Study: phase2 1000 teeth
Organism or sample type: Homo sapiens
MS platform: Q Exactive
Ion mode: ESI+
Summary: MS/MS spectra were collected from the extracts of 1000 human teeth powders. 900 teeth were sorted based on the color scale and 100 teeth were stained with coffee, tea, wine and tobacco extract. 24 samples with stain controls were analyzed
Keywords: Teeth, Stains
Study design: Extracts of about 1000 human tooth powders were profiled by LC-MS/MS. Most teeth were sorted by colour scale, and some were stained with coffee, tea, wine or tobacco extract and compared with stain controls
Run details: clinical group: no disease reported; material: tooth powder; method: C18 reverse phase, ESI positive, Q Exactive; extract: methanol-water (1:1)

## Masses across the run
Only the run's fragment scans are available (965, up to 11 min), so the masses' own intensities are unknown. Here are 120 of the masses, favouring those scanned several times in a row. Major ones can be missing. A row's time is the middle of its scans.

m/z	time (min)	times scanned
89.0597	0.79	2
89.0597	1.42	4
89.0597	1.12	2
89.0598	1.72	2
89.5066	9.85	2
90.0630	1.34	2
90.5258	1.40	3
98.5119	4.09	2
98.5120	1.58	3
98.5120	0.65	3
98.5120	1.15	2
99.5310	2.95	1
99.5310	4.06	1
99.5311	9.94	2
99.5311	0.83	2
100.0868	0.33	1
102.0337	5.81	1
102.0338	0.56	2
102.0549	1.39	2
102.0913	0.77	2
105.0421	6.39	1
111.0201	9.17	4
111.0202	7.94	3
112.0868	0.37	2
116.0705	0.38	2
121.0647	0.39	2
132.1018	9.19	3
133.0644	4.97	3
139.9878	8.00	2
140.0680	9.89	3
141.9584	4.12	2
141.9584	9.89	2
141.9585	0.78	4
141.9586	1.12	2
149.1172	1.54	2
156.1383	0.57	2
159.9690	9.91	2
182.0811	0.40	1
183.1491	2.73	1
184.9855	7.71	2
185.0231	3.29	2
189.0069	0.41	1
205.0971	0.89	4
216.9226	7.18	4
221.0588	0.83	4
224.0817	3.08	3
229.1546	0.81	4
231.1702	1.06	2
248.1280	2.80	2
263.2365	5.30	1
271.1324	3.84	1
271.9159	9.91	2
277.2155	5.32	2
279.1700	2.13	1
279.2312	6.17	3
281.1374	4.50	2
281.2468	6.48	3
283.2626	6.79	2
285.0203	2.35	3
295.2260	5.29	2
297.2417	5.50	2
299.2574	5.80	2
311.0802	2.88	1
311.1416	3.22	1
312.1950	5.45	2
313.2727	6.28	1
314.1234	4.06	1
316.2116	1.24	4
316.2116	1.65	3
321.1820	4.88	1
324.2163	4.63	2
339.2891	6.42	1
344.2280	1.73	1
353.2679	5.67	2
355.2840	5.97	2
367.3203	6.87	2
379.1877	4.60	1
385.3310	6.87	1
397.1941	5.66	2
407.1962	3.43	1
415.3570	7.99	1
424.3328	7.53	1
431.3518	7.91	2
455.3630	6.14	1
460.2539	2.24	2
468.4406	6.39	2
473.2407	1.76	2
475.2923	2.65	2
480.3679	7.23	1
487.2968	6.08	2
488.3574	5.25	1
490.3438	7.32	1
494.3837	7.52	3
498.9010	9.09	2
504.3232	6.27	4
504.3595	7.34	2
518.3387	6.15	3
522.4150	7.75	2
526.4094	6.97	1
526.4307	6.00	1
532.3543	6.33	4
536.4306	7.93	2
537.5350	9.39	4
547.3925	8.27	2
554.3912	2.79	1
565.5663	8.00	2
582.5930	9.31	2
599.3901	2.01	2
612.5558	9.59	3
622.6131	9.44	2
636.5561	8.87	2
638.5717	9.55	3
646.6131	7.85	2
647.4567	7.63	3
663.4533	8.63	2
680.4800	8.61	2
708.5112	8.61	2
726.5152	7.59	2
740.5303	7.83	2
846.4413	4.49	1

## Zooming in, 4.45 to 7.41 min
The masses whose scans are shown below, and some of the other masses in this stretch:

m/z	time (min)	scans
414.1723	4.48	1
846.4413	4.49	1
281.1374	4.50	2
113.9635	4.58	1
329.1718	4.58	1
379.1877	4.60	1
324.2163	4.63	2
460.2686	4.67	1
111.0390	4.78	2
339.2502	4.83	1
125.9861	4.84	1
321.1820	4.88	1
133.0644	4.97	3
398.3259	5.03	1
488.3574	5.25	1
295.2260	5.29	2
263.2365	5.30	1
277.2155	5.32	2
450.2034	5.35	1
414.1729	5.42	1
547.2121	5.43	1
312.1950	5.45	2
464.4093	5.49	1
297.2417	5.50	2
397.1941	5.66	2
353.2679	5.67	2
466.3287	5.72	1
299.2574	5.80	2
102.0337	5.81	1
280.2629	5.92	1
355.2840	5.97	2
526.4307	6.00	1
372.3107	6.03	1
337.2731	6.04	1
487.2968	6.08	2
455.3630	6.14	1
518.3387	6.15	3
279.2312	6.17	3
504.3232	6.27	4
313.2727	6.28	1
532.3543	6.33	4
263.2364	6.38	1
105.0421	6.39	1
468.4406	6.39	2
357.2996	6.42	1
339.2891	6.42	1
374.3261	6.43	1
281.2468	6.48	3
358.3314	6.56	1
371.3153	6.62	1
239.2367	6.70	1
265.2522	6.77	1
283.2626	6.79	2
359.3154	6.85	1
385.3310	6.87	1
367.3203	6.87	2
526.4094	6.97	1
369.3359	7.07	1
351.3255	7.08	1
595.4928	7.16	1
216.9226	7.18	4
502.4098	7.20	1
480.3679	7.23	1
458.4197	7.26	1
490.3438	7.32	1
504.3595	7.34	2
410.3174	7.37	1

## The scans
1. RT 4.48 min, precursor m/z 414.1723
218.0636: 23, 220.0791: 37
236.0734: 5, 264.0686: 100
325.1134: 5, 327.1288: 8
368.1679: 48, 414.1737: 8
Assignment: C23H28NO4S+; most likely C23H27NO4S as [M+H]+. No structure assigned.
Peak assignments: 414.1737 C23H28NO4S+ (precursor); 368.1679 C22H26NO2S+; 264.0686 C13H14NO3S+; 236.0734 C12H14NO2S+; 220.0791 C12H14NOS+; 218.0636 C12H12NOS+

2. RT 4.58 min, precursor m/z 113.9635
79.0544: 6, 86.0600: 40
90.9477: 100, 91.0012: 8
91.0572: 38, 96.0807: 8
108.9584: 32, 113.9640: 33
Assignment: Unassigned.

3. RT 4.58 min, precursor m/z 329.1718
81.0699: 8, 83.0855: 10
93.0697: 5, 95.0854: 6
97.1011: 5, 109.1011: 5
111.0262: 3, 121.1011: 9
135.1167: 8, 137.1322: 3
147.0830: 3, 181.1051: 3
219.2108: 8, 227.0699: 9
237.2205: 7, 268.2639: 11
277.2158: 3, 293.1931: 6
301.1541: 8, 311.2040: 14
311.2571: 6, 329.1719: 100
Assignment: Tentative composition C18H26NaO4+.

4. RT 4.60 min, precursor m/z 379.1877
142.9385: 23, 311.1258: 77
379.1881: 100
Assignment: Tentative composition C22H28NaO4+. This scan alone may not settle the call.
Peak assignments: 379.1881 C22H28NaO4+ (precursor); 311.1258 C17H20NaO4+

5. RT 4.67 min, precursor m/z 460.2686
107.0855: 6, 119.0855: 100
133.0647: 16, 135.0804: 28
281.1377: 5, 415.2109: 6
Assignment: Tentatively N=C(N)c1ccc(OCCCC2CCN(CCCOc3ccc(C(=N)N)cc3)CC2)cc1 (C25H35N5O2, [M+Na]+). This scan alone may not settle the call.
Peak assignments: 415.2109 C23H28N4NaO2+; 281.1377 C14H18N4NaO+; 135.0804 C9H11O+; 133.0647 C9H9O+; 119.0855 C9H11+; 107.0855 C8H11+
Chance of each structure for C25H35N5O2 [M+Na]+: 0.57 N=C(N)c1ccc(OCCCC2CCN(CCCOc3ccc(C(=N)N)cc3)CC2)cc1; 0.43 something else

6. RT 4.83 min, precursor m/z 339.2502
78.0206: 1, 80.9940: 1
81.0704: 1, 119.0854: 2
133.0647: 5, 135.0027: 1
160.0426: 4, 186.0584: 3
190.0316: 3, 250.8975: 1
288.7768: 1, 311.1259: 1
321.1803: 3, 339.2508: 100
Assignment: The ion is C18H36NaO4+. Another ion of the same compound would help confirm this.

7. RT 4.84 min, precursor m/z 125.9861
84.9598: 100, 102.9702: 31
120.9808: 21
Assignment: Likely calcium adduct ion: CaC3H4NO2+.

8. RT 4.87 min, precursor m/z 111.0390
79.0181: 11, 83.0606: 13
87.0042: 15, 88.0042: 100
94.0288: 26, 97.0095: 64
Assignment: Unassigned.

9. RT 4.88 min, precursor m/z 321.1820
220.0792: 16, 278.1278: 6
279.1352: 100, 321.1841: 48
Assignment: C18H21N6+; most likely C18H20N6 as [M+H]+. No structure assigned. This scan alone may not settle the call.
Peak assignments: 321.1841 C18H21N6+ (precursor); 279.1352 C15H15N6+

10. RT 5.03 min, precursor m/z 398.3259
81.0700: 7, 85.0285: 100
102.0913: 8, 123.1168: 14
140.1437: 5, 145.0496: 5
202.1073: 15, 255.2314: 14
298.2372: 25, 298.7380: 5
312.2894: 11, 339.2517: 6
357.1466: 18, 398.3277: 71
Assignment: [M+H]+ of CAR 16:1, C23H43NO4 (rule-based lipid annotation).
Peak assignments: 398.3277 C23H44NO4+ (precursor); 339.2517 C20H35O4+; 312.2894 C19H38NO2+; 298.2372 C17H32NO3+; 255.2314 C16H31O2+; 202.1073 C9H16NO4+; 145.0496 C6H9O4+; 140.1437 C9H18N+; 123.1168 C9H15+; 102.0913 C5H12NO+; 85.0285 C4H5O2+; 81.0700 C6H9+

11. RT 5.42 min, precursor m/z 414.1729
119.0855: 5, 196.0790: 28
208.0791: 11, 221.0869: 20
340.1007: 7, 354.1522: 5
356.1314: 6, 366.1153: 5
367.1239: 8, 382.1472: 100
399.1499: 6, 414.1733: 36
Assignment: Tentative composition C23H28NO4S+.
Peak assignments: 414.1733 C23H28NO4S+ (precursor); 382.1472 C22H24NO3S+; 366.1153 C21H20NO3S+; 356.1314 C20H22NO3S+; 354.1522 C21H24NO2S+; 340.1007 C19H18NO3S+; 221.0869 C12H15NOS+•; 208.0791 C11H14NOS+; 196.0790 C10H14NOS+; 119.0855 C9H11+

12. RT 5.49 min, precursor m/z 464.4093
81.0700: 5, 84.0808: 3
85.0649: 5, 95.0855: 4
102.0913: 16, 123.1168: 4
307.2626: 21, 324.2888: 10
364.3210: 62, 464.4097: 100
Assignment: C29H54NO3+; most likely C29H53NO3 as [M+H]+. No structure assigned. Likely class: Fatty Acyls.
Peak assignments: 464.4097 C29H54NO3+ (precursor); 364.3210 C23H42NO2+; 324.2888 C20H38NO2+; 307.2626 C20H35O2+; 123.1168 C9H15+; 102.0913 C5H12NO+; 95.0855 C7H11+; 85.0649 C5H9O+; 84.0808 C5H10N+; 81.0700 C6H9+
Chance of each structure for C29H53NO3 [M+H]+: 0.20 CCCCCC=CCC=CCCCCCCCC(=O)OCCN1C(C)(C)CC(O)CC1(C)C (in silico); 0.80 something else

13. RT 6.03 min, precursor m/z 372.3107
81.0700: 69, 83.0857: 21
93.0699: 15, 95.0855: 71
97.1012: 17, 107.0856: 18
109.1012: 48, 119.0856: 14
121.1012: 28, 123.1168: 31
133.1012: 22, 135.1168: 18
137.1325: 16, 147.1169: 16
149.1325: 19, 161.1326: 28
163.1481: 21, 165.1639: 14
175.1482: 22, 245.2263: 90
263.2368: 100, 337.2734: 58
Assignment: C21H38O4, seen as [M+NH4]+: MG 18:2. Class: monoacylglycerol.
Peak assignments: 337.2734 C21H37O3+; 263.2368 C18H31O+; 245.2263 C18H29+; 175.1482 C13H19+; 165.1639 C12H21+; 163.1481 C12H19+; 161.1326 C12H17+; 149.1325 C11H17+; 147.1169 C11H15+; 137.1325 C10H17+; 135.1168 C10H15+; 133.1012 C10H13+; 123.1168 C9H15+; 121.1012 C9H13+; 119.0856 C9H11+; 109.1012 C8H13+; 107.0856 C8H11+; 97.1012 C7H13+; 95.0855 C7H11+; 93.0699 C7H9+; 83.0857 C6H11+; 81.0700 C6H9+

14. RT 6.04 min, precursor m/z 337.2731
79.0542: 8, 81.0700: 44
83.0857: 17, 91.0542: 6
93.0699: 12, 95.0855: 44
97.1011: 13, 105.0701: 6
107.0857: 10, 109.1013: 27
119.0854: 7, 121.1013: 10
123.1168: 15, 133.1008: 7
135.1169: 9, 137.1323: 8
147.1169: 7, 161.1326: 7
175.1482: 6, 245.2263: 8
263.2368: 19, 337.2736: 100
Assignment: Comes out with scan 13, and the two masses fit one molecule, C21H38O4, as [M+NH4]+ there and [M+H-H2O]+ here. The ion is then C21H37O3+.
Peak assignments: 337.2736 C21H37O3+ (precursor); 263.2368 C18H31O+; 245.2263 C18H29+; 175.1482 C13H19+; 161.1326 C12H17+; 147.1169 C11H15+; 137.1323 C10H17+; 135.1169 C10H15+; 133.1008 C10H13+; 123.1168 C9H15+; 121.1013 C9H13+; 119.0854 C9H11+; 109.1013 C8H13+; 107.0857 C8H11+; 105.0701 C8H9+; 97.1011 C7H13+; 95.0855 C7H11+; 93.0699 C7H9+; 91.0542 C7H7+; 83.0857 C6H11+; 81.0700 C6H9+; 79.0542 C6H7+

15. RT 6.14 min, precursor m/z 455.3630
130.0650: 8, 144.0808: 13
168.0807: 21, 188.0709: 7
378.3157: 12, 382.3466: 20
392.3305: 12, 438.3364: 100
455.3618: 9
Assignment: C29H47N2O2+; most likely C29H46N2O2 as [M+H]+. No structure assigned.
Peak assignments: 455.3618 C29H47N2O2+ (precursor); 438.3364 C29H44NO2+; 392.3305 C28H42N+; 382.3466 C27H44N+; 378.3157 C27H40N+; 188.0709 C11H10NO2+; 168.0807 C12H10N+; 144.0808 C10H10N+; 130.0650 C9H8N+
Chance of each structure for C29H46N2O2 [M+H]+: 0.20 CCCCCCCCCCCCCCCCCC1NC(C(=O)O)Cc2c1[nH]c1ccccc21 (in silico); 0.80 something else

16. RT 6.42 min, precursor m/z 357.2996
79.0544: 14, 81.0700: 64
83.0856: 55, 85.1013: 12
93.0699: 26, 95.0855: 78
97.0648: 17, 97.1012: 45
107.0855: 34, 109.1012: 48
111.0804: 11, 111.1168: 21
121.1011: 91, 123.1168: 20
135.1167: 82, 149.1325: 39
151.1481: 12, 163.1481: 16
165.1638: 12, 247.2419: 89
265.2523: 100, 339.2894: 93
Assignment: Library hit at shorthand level: MG 18:1 | C21H40O4 | [M+H]+. Class: monoacylglycerol.
Peak assignments: 339.2894 C21H39O3+; 265.2523 C18H33O+; 247.2419 C18H31+; 165.1638 C12H21+; 163.1481 C12H19+; 151.1481 C11H19+; 149.1325 C11H17+; 135.1167 C10H15+; 123.1168 C9H15+; 121.1011 C9H13+; 111.1168 C8H15+; 111.0804 C7H11O+; 109.1012 C8H13+; 107.0855 C8H11+; 97.1012 C7H13+; 97.0648 C6H9O+; 95.0855 C7H11+; 93.0699 C7H9+; 85.1013 C6H13+; 83.0856 C6H11+; 81.0700 C6H9+

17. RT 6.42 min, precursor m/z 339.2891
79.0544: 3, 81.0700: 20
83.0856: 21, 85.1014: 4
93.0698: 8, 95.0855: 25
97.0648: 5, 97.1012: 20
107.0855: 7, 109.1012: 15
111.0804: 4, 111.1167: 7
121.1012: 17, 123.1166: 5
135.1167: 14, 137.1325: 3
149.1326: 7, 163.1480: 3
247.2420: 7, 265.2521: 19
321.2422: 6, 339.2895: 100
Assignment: Comes out with scan 16, and together they fit one molecule, C21H40O4, as [M+H]+ there and [M+H-H2O]+ here. The ion is then C21H39O3+.
Peak assignments: 339.2895 C21H39O3+ (precursor); 265.2521 C18H33O+; 247.2420 C18H31+; 163.1480 C12H19+; 149.1326 C11H17+; 137.1325 C10H17+; 135.1167 C10H15+; 123.1166 C9H15+; 121.1012 C9H13+; 111.1167 C8H15+; 111.0804 C7H11O+; 109.1012 C8H13+; 107.0855 C8H11+; 97.1012 C7H13+; 97.0648 C6H9O+; 95.0855 C7H11+; 93.0698 C7H9+; 85.1014 C6H13+; 83.0856 C6H11+; 81.0700 C6H9+; 79.0544 C6H7+

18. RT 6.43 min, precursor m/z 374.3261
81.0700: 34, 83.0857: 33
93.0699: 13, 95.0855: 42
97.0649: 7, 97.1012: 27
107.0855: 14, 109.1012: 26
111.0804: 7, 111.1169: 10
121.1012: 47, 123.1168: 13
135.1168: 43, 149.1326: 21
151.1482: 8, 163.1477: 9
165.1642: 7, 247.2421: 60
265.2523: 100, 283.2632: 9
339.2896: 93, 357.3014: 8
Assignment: Comes out with scan 16, and the two masses fit one molecule, C21H40O4, as [M+H]+ there and [M+NH4]+ here. C21H40O4, seen as [M+NH4]+: MG 18:1. (monoacylglycerol).
Peak assignments: 339.2896 C21H39O3+; 265.2523 C18H33O+; 247.2421 C18H31+; 165.1642 C12H21+; 163.1477 C12H19+; 151.1482 C11H19+; 149.1326 C11H17+; 135.1168 C10H15+; 123.1168 C9H15+; 121.1012 C9H13+; 111.1169 C8H15+; 111.0804 C7H11O+; 109.1012 C8H13+; 107.0855 C8H11+; 97.1012 C7H13+; 97.0649 C6H9O+; 95.0855 C7H11+; 93.0699 C7H9+; 83.0857 C6H11+; 81.0700 C6H9+

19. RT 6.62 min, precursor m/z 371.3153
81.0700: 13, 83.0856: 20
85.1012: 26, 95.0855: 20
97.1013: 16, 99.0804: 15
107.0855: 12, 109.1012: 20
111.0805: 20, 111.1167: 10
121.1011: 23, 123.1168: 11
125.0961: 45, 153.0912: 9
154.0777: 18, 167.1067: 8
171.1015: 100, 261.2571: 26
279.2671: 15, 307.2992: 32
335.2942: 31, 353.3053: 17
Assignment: C22H43O4+; most likely C22H42O4 as [M+H]+. No structure assigned.
Peak assignments: 353.3053 C22H41O3+; 335.2942 C22H39O2+; 307.2992 C21H39O+; 279.2671 C19H35O+; 261.2571 C19H33+; 171.1015 C9H15O3+; 167.1067 C10H15O2+; 153.0912 C9H13O2+; 125.0961 C8H13O+; 123.1168 C9H15+; 121.1011 C9H13+; 111.1167 C8H15+; 111.0805 C7H11O+; 109.1012 C8H13+; 107.0855 C8H11+; 99.0804 C6H11O+; 97.1013 C7H13+; 95.0855 C7H11+; 85.1012 C6H13+; 83.0856 C6H11+; 81.0700 C6H9+

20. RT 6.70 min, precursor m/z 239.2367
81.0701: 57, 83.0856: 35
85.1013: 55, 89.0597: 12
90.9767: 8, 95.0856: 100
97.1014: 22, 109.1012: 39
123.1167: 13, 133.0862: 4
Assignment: The ion is C16H31O+. Likely class: Fatty Acyls.
Peak assignments: 123.1167 C9H15+; 109.1012 C8H13+; 97.1014 C7H13+; 95.0856 C7H11+; 85.1013 C6H13+; 83.0856 C6H11+; 81.0701 C6H9+

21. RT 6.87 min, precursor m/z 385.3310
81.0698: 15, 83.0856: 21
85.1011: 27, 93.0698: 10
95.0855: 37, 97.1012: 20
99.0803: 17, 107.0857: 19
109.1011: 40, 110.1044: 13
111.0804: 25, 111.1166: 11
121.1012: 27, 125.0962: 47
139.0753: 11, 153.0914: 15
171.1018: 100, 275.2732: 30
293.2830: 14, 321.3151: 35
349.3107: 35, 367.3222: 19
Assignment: C23H45O4+; most likely C23H44O4 as [M+H]+. No structure assigned.
Peak assignments: 367.3222 C23H43O3+; 349.3107 C23H41O2+; 321.3151 C22H41O+; 293.2830 C20H37O+; 275.2732 C20H35+; 171.1018 C9H15O3+; 153.0914 C9H13O2+; 139.0753 C8H11O2+; 125.0962 C8H13O+; 121.1012 C9H13+; 111.1166 C8H15+; 111.0804 C7H11O+; 109.1011 C8H13+; 107.0857 C8H11+; 99.0803 C6H11O+; 97.1012 C7H13+; 95.0855 C7H11+; 93.0698 C7H9+; 85.1011 C6H13+; 83.0856 C6H11+; 81.0698 C6H9+

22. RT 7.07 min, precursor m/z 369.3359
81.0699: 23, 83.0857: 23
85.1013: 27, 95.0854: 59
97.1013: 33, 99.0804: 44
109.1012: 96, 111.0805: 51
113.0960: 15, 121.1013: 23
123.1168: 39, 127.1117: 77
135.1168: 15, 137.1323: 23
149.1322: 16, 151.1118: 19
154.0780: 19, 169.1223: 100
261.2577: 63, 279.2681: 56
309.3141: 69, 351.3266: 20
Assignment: Tentative composition C23H45O3+.
Peak assignments: 351.3266 C23H43O2+; 309.3141 C21H41O+; 279.2681 C19H35O+; 169.1223 C10H17O2+; 151.1118 C10H15O+; 149.1322 C11H17+; 137.1323 C10H17+; 135.1168 C10H15+; 127.1117 C8H15O+; 123.1168 C9H15+; 121.1013 C9H13+; 113.0960 C7H13O+; 111.0805 C7H11O+; 109.1012 C8H13+; 99.0804 C6H11O+; 97.1013 C7H13+; 95.0854 C7H11+; 85.1013 C6H13+; 83.0857 C6H11+; 81.0699 C6H9+

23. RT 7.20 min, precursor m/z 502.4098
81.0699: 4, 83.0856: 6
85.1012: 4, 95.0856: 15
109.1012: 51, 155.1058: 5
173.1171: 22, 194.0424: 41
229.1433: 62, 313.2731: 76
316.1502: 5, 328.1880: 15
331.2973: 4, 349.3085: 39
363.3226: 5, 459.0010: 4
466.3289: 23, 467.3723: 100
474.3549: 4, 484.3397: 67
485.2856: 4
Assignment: Tentative composition C28H56NO6+.
Peak assignments: 467.3723 C28H51O5+; 313.2731 C19H37O3+; 229.1433 C12H21O4+; 173.1171 C9H17O3+; 155.1058 C9H15O2+; 109.1012 C8H13+; 95.0856 C7H11+; 85.1012 C6H13+; 83.0856 C6H11+; 81.0699 C6H9+

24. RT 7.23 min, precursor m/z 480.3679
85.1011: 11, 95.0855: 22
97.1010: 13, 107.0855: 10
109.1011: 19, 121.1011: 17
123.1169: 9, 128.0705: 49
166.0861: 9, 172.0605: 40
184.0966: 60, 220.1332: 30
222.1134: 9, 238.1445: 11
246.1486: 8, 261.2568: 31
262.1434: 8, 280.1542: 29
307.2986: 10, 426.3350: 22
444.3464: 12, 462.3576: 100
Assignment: C28H50NO5+; most likely C28H49NO5 as [M+H]+. No structure assigned.
Peak assignments: 462.3576 C28H48NO4+; 444.3464 C28H46NO3+; 426.3350 C28H44NO2+; 307.2986 C21H39O+; 280.1542 C15H22NO4+; 262.1434 C15H20NO3+; 261.2568 C19H33+; 246.1486 C15H20NO2+; 238.1445 C13H20NO3+; 222.1134 C12H16NO3+; 220.1332 C13H18NO2+; 184.0966 C9H14NO3+; 172.0605 C7H10NO4+; 166.0861 C9H12NO2+; 128.0705 C6H10NO2+; 123.1169 C9H15+; 121.1011 C9H13+; 109.1011 C8H13+; 107.0855 C8H11+; 97.1010 C7H13+; 95.0855 C7H11+; 85.1011 C6H13+

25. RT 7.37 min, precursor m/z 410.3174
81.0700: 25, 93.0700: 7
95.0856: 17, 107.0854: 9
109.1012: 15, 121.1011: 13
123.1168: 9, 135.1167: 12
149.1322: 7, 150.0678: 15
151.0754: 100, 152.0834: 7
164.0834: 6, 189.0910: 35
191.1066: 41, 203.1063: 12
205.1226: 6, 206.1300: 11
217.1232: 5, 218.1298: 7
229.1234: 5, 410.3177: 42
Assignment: Level 4: C28H42O2+.
Peak assignments: 410.3177 C28H42O2+ (precursor); 229.1234 C15H17O2+; 217.1232 C14H17O2+; 206.1300 C13H18O2+•; 205.1226 C13H17O2+; 203.1063 C13H15O2+; 191.1066 C12H15O2+; 189.0910 C12H13O2+; 151.0754 C9H11O2+; 150.0678 C9H10O2+•; 149.1322 C11H17+; 135.1167 C10H15+; 123.1168 C9H15+; 121.1011 C9H13+; 109.1012 C8H13+; 107.0854 C8H11+; 95.0856 C7H11+; 93.0700 C7H9+; 81.0700 C6H9+

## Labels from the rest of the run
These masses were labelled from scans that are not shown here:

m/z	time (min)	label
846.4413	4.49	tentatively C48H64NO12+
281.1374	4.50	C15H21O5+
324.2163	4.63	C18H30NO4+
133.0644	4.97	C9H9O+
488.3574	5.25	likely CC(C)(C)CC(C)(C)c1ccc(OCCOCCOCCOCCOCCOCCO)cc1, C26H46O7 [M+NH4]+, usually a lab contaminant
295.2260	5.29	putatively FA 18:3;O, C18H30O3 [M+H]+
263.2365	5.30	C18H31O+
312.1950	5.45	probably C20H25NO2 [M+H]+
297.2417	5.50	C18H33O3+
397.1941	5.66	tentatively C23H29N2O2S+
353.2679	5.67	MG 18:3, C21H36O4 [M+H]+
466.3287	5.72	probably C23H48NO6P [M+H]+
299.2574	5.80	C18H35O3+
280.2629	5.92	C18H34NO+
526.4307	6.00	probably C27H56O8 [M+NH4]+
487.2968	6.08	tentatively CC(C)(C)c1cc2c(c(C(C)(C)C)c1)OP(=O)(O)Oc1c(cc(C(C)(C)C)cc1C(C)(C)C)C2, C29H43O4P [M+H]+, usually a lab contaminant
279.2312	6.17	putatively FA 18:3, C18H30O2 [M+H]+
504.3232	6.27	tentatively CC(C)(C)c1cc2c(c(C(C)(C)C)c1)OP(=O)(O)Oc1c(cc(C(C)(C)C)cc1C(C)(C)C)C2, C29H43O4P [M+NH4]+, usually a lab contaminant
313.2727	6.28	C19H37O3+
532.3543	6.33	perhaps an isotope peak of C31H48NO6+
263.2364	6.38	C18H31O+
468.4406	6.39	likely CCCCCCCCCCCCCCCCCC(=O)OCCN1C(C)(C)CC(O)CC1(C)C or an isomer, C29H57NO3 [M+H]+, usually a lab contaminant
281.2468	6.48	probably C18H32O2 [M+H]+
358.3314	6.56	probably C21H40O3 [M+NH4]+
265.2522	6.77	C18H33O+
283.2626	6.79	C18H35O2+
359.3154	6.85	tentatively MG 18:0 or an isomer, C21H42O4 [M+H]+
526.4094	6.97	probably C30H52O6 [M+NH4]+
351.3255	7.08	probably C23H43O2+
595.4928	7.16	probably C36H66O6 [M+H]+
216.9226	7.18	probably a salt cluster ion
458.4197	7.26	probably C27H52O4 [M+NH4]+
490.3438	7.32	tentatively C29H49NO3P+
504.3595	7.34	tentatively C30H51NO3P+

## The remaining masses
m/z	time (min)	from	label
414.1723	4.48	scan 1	probably C23H27NO4S [M+H]+
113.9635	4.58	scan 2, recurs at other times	unassigned (perhaps background, or a peak's tail)
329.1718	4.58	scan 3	tentatively C18H26NaO4+
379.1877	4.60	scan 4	tentatively C22H28NaO4+
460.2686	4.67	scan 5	tentatively N=C(N)c1ccc(OCCCC2CCN(CCCOc3ccc(C(=N)N)cc3)CC2)cc1, C25H35N5O2 [M+Na]+
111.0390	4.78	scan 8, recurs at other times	unassigned (perhaps background, or a peak's tail)
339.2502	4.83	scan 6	probably C18H36NaO4+
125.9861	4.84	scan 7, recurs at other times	probably a calcium adduct ion (perhaps background, or a peak's tail)
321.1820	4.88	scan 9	probably C18H20N6 [M+H]+
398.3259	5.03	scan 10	CAR 16:1, C23H43NO4 [M+H]+
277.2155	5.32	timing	probably [M+H-H2O]+ of the molecule that gives 295.2260 (putatively FA 18:3;O)
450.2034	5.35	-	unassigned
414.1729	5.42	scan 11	tentatively C23H28NO4S+
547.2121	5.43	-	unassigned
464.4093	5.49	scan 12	probably C29H53NO3 [M+H]+
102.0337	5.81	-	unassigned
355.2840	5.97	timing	probably [M+H]+ of the molecule that gives 372.3107 (putatively MG 18:2)
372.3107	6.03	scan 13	putatively MG 18:2, C21H38O4 [M+NH4]+
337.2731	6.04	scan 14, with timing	probably [M+H-H2O]+ of the molecule that gives 372.3107 (putatively MG 18:2)
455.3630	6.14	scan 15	probably C29H46N2O2 [M+H]+
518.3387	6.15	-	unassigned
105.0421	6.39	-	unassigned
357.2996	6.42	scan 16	putatively MG 18:1, C21H40O4 [M+H]+
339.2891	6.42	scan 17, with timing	probably [M+H-H2O]+ of the molecule that gives 357.2996 (putatively MG 18:1)
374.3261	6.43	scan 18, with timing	probably [M+NH4]+ of the molecule that gives 357.2996 (putatively MG 18:1)
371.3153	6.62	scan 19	probably C22H42O4 [M+H]+
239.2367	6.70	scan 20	C16H31O+
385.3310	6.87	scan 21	probably C23H44O4 [M+H]+
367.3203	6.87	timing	probably [M+H-H2O]+ of the molecule that gives 385.3310 (C23H44O4)
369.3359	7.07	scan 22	tentatively C23H45O3+
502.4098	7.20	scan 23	tentatively C28H56NO6+
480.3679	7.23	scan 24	probably C28H49NO5 [M+H]+
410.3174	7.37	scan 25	C28H42O2+

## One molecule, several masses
- At 5.29 min, 2 masses probably come from one molecule, putatively FA 18:3;O (C18H30O3): 295.2260 [M+H]+ and 277.2155 [M+H-H2O]+.
- At 6.03 min, 3 masses probably come from one molecule, putatively MG 18:2 (C21H38O4): 372.3107 [M+NH4]+, 355.2840 [M+H]+ and 337.2731 [M+H-H2O]+.
- At 6.42 min, 3 masses probably come from one molecule, putatively MG 18:1 (C21H40O4): 357.2996 [M+H]+, 374.3261 [M+NH4]+ and 339.2891 [M+H-H2O]+.
- At 6.87 min, 2 masses probably come from one molecule, C23H44O4: 385.3310 [M+H]+ and 367.3203 [M+H-H2O]+.